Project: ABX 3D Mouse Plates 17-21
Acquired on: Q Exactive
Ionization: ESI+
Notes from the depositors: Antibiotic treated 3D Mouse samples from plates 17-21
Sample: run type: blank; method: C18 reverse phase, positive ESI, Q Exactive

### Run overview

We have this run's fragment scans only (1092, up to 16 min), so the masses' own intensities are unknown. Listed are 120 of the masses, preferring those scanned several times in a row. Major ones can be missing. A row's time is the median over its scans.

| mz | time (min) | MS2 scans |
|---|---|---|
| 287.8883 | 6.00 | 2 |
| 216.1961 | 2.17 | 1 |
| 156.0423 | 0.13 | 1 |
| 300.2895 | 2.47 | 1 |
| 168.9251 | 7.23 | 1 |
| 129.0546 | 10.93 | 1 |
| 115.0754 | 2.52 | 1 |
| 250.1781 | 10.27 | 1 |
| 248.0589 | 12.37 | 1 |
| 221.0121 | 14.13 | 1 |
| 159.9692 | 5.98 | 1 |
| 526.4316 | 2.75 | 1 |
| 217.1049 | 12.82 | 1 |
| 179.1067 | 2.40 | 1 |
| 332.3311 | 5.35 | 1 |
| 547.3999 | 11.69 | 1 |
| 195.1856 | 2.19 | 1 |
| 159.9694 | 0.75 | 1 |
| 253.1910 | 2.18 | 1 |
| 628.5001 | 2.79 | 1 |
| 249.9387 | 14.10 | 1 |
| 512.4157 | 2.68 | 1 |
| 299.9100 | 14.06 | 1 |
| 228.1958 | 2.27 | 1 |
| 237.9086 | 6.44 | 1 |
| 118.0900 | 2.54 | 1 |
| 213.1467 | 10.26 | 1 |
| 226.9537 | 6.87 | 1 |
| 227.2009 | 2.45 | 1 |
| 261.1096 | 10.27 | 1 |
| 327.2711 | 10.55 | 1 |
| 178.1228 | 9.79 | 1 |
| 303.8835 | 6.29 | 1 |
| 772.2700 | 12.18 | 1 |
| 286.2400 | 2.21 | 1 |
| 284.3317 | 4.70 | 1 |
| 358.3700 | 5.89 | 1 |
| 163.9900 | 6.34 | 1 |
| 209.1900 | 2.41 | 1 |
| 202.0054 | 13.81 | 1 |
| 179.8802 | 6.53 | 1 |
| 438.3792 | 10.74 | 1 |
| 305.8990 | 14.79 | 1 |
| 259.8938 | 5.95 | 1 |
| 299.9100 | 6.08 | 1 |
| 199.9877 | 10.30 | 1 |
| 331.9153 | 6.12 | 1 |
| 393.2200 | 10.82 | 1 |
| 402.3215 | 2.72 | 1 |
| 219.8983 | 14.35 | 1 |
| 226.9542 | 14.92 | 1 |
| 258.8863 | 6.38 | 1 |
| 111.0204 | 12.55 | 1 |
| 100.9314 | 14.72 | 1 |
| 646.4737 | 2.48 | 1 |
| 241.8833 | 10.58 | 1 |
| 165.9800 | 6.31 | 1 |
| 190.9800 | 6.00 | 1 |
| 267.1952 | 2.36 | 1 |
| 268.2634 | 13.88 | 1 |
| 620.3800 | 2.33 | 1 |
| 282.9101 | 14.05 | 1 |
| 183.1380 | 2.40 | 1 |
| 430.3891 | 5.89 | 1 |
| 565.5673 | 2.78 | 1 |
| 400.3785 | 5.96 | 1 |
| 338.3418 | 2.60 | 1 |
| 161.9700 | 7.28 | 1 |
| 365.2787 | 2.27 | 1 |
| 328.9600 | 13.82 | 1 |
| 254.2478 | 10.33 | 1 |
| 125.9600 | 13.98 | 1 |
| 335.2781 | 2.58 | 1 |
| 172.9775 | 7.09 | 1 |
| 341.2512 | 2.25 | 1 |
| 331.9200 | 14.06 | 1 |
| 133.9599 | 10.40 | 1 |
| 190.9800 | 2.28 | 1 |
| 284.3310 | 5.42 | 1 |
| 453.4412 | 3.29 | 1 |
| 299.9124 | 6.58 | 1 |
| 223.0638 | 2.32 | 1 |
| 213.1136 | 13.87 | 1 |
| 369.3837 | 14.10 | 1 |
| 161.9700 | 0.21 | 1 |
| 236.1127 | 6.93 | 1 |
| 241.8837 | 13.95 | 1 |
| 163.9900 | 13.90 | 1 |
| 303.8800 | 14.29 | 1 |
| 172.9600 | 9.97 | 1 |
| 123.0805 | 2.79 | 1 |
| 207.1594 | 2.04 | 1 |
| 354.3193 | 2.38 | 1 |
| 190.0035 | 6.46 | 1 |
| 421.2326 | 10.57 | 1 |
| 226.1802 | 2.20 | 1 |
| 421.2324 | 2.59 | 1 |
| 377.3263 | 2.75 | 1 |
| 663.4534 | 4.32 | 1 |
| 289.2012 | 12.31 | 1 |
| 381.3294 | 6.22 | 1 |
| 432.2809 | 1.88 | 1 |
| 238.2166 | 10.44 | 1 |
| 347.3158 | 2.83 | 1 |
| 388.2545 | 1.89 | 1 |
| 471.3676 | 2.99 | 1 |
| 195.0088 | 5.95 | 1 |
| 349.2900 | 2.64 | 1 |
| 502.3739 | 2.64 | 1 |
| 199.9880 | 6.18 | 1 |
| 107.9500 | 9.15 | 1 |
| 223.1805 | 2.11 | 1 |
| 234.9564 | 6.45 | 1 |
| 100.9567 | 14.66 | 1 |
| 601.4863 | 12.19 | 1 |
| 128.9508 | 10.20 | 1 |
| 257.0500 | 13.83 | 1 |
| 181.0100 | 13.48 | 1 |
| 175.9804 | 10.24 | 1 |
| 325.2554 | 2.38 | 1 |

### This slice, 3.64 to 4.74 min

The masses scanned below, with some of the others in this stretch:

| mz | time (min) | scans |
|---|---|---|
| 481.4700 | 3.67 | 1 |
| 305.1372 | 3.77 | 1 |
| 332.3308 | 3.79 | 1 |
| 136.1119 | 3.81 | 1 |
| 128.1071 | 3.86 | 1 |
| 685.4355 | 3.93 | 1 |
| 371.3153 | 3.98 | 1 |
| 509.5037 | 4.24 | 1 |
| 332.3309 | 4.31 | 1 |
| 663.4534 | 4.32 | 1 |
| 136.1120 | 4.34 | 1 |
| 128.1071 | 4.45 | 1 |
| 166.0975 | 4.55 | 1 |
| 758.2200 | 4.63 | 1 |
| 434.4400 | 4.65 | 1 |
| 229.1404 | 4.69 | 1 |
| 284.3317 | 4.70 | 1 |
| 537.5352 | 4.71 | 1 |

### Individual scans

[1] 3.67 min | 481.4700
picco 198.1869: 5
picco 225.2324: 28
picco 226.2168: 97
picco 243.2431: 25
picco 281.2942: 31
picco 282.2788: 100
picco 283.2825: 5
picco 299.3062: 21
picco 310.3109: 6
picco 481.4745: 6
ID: Ion C30H61N2O2+, likely [M+H]+ of C30H60N2O2; structure open.
Structure candidates for C30H60N2O2 [M+H]+, most likely first: CCCCCCCCCCCCCCCC(=O)NCCNC(=O)CCCCCCCCCCC (in silico) 0.18; not listed 0.82
Assigned peaks: 225.2324 = C14H29N2+; 226.2168 = C14H28NO+; 243.2431 = C14H31N2O+; 281.2942 = C18H37N2+; 282.2788 = C18H36NO+; 299.3062 = C18H39N2O+; 310.3109 = C20H40NO+; 481.4745 = precursor

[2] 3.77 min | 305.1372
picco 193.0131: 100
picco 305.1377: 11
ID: Tentative formulas, best first: C17H21O5+ 0.41.

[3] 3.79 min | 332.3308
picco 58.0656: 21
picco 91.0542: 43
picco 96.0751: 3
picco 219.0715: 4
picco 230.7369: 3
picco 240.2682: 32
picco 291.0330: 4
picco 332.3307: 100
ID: Ion formula C23H42N+; adduct and structure open. Likely class: Benzene and substituted derivatives.
Assigned peaks: 58.0656 = C3H8N+; 91.0542 = C7H7+; 240.2682 = C16H34N+ loss of C7H8; 332.3307 = precursor

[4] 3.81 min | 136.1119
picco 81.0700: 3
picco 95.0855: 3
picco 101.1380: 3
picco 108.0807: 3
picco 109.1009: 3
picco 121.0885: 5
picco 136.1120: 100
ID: Ion formula C9H14N+; adduct and structure open.
Assigned peaks: 81.0700 = C6H9+ loss of C3H5N; 95.0855 = C7H11+ loss of C2H3N; 108.0807 = C7H10N+ loss of C2H4; 109.1009 = C8H13+ loss of HCN; 121.0885 = C8H11N+•; 136.1120 = precursor

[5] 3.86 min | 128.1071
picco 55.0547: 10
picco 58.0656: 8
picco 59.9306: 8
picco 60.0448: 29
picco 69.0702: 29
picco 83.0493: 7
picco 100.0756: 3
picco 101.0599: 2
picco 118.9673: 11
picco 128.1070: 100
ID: Ion formula C7H14NO+; adduct and structure open.
Structure candidates for C7H13NO [M+H]+, most likely first: N-cyclopentylacetamide, CC(=O)NC1CCCC1 0.08; 2,4,4-trimethyl-5,6-dihydro-1,3-oxazine, CC1=NC(C)(C)CCO1 0.04; not listed 0.88
Assigned peaks: 55.0547 = C4H7+ loss of C3H7NO; 58.0656 = C3H8N+ loss of C4H6O; 60.0448 = C2H6NO+ loss of C5H8; 69.0702 = C5H9+ loss of C2H5NO; 83.0493 = C5H7O+ loss of C2H7N; 100.0756 = C5H10NO+ loss of C2H4; 128.1070 = precursor

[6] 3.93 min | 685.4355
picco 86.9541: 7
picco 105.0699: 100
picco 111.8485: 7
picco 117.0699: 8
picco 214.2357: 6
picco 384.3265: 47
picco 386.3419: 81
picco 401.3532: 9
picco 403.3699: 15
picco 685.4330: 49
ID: Ion formula C42H63NaO4P+; adduct and structure open. This ion alone may not settle the call.

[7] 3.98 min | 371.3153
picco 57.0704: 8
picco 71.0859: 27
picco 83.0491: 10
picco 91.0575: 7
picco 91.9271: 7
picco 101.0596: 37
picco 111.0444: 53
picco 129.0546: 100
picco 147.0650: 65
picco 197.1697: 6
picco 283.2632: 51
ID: [M+H]+ of C22H42O4. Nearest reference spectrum Di(2-ethylhexyl) adipate, C(CC)CC(CC)COC(=O)CCCCC(=O)OCC(CC)CCCC; the fit is partial, so an isomer is as likely. Belongs to Lipids and lipid-like molecules > Fatty Acyls.
Assigned peaks: 57.0704 = C4H9+; 71.0859 = C5H11+; 83.0491 = C5H7O+; 101.0596 = C5H9O2+; 111.0444 = C6H7O2+; 129.0546 = C6H9O3+; 147.0650 = C6H11O4+

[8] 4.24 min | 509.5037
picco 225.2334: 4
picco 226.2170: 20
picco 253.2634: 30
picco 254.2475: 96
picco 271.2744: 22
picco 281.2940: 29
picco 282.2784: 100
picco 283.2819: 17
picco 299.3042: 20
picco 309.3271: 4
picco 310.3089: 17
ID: [M+H]+ of C32H64N2O2; probably N-[2-(tetradecanoylamino)ethyl]hexadecanamide, CCCCCCCCCCCCCCCC(=O)NCCNC(=O)CCCCCCCCCCCCC or a near isomer.
Assigned peaks: 225.2334 = C14H29N2+; 226.2170 = C14H28NO+; 253.2634 = C16H33N2+; 254.2475 = C16H32NO+; 271.2744 = C16H35N2O+; 281.2940 = C18H37N2+; 282.2784 = C18H36NO+; 309.3271 = C20H41N2+

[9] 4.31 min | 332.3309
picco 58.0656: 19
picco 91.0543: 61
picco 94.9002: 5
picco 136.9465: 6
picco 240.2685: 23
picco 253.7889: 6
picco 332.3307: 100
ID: Benzyl-dimethyl-tetradecylammonium, CCCCCCCCCCCCCC[N+](C)(C)Cc1ccccc1 or a close isomer (C23H42N, [M]+). Likely class: Benzene and substituted derivatives.
Structure candidates for C23H42N [M]+, most likely first: Benzyl-dimethyl-tetradecylammonium, CCCCCCCCCCCCCC[N+](C)(C)Cc1ccccc1 0.48; not listed 0.52
Assigned peaks: 58.0656 = C3H8N+; 91.0543 = C7H7+; 240.2685 = C16H34N+ loss of C7H8; 332.3307 = precursor

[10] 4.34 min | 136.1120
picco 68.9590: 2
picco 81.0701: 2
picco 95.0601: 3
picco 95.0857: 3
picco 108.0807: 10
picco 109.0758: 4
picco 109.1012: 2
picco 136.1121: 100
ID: Ion formula C9H14N+; adduct and structure open.
Assigned peaks: 81.0701 = C6H9+ loss of C3H5N; 95.0857 = C7H11+ loss of C2H3N; 108.0807 = C7H10N+ loss of C2H4; 109.1012 = C8H13+ loss of HCN; 136.1121 = precursor

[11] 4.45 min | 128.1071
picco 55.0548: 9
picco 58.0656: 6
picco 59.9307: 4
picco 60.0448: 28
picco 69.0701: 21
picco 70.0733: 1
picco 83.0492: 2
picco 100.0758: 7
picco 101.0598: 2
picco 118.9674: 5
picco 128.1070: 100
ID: Ion formula C7H14NO+; adduct and structure open.
Structure candidates for C7H13NO [M+H]+, most likely first: N-cyclopentylacetamide, CC(=O)NC1CCCC1 0.08; 2,4,4-trimethyl-5,6-dihydro-1,3-oxazine, CC1=NC(C)(C)CCO1 0.04; not listed 0.88
Assigned peaks: 55.0548 = C4H7+ loss of C3H7NO; 58.0656 = C3H8N+ loss of C4H6O; 60.0448 = C2H6NO+ loss of C5H8; 69.0701 = C5H9+ loss of C2H5NO; 83.0492 = C5H7O+ loss of C2H7N; 100.0758 = C5H10NO+ loss of C2H4; 128.1070 = precursor

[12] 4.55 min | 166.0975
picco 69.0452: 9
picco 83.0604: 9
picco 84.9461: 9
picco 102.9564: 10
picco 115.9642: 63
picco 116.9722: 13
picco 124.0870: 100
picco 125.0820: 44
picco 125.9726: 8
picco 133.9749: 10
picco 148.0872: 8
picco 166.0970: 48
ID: Ion formula probably C8H12N3O+. This spectrum alone may not be enough to confirm it.

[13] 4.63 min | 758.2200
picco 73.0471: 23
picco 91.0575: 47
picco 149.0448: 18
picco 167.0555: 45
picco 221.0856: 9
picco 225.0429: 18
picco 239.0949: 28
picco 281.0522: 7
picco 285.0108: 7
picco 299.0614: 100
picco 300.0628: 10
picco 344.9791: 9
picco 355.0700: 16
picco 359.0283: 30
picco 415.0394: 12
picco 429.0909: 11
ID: Likely siloxane background ion.

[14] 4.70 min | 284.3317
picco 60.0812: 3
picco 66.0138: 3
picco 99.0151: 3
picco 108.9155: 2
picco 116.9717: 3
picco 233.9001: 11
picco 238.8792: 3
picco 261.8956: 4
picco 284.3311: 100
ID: Ion formula probably C19H42N+.

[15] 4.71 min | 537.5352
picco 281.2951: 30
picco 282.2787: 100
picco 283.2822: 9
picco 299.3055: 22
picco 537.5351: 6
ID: Ion C34H69N2O2+, likely [M+H]+ of C34H68N2O2; structure open.
Structure candidates for C34H68N2O2 [M+H]+, most likely first: N-[2-(hexadecanoylamino)ethyl]hexadecanamide, CCCCCCCCCCCCCCCC(=O)NCCNC(=O)CCCCCCCCCCCCCCC 0.51; not listed 0.49
Assigned peaks: 281.2951 = C18H37N2+; 282.2787 = C18H36NO+; 299.3055 = C18H39N2O+; 537.5351 = precursor

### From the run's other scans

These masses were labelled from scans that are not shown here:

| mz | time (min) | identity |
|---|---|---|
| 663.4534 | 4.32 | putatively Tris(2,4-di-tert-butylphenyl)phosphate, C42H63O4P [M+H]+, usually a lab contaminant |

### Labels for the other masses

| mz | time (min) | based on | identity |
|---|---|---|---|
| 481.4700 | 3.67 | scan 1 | probably C30H60N2O2 [M+H]+ |
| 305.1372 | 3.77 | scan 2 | unknown |
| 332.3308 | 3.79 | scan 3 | C23H42N+ |
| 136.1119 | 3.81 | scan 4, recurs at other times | C9H14N+ (perhaps background, or a peak's tail) |
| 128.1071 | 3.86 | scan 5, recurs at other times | C7H14NO+ (perhaps background, or a peak's tail) |
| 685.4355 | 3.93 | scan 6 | probably C42H63NaO4P+ |
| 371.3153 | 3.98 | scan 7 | tentatively Di(2-ethylhexyl) adipate or an isomer, C22H42O4 [M+H]+, usually a lab contaminant |
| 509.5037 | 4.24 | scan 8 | likely N-[2-(tetradecanoylamino)ethyl]hexadecanamide or an isomer, C32H64N2O2 [M+H]+, usually a lab contaminant |
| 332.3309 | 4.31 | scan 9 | Benzyl-dimethyl-tetradecylammonium or an isomer, C23H42N [M]+, usually a lab contaminant |
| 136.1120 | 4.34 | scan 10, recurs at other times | C9H14N+ (perhaps background, or a peak's tail) |
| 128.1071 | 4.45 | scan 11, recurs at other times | C7H14NO+ (perhaps background, or a peak's tail) |
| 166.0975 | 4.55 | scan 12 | tentatively C8H12N3O+ |
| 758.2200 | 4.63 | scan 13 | probably a siloxane background ion |
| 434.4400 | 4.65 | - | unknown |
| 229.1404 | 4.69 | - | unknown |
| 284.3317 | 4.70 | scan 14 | tentatively C19H42N+ |
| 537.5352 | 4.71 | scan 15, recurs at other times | probably C34H68N2O2 [M+H]+ (perhaps background, or a peak's tail) |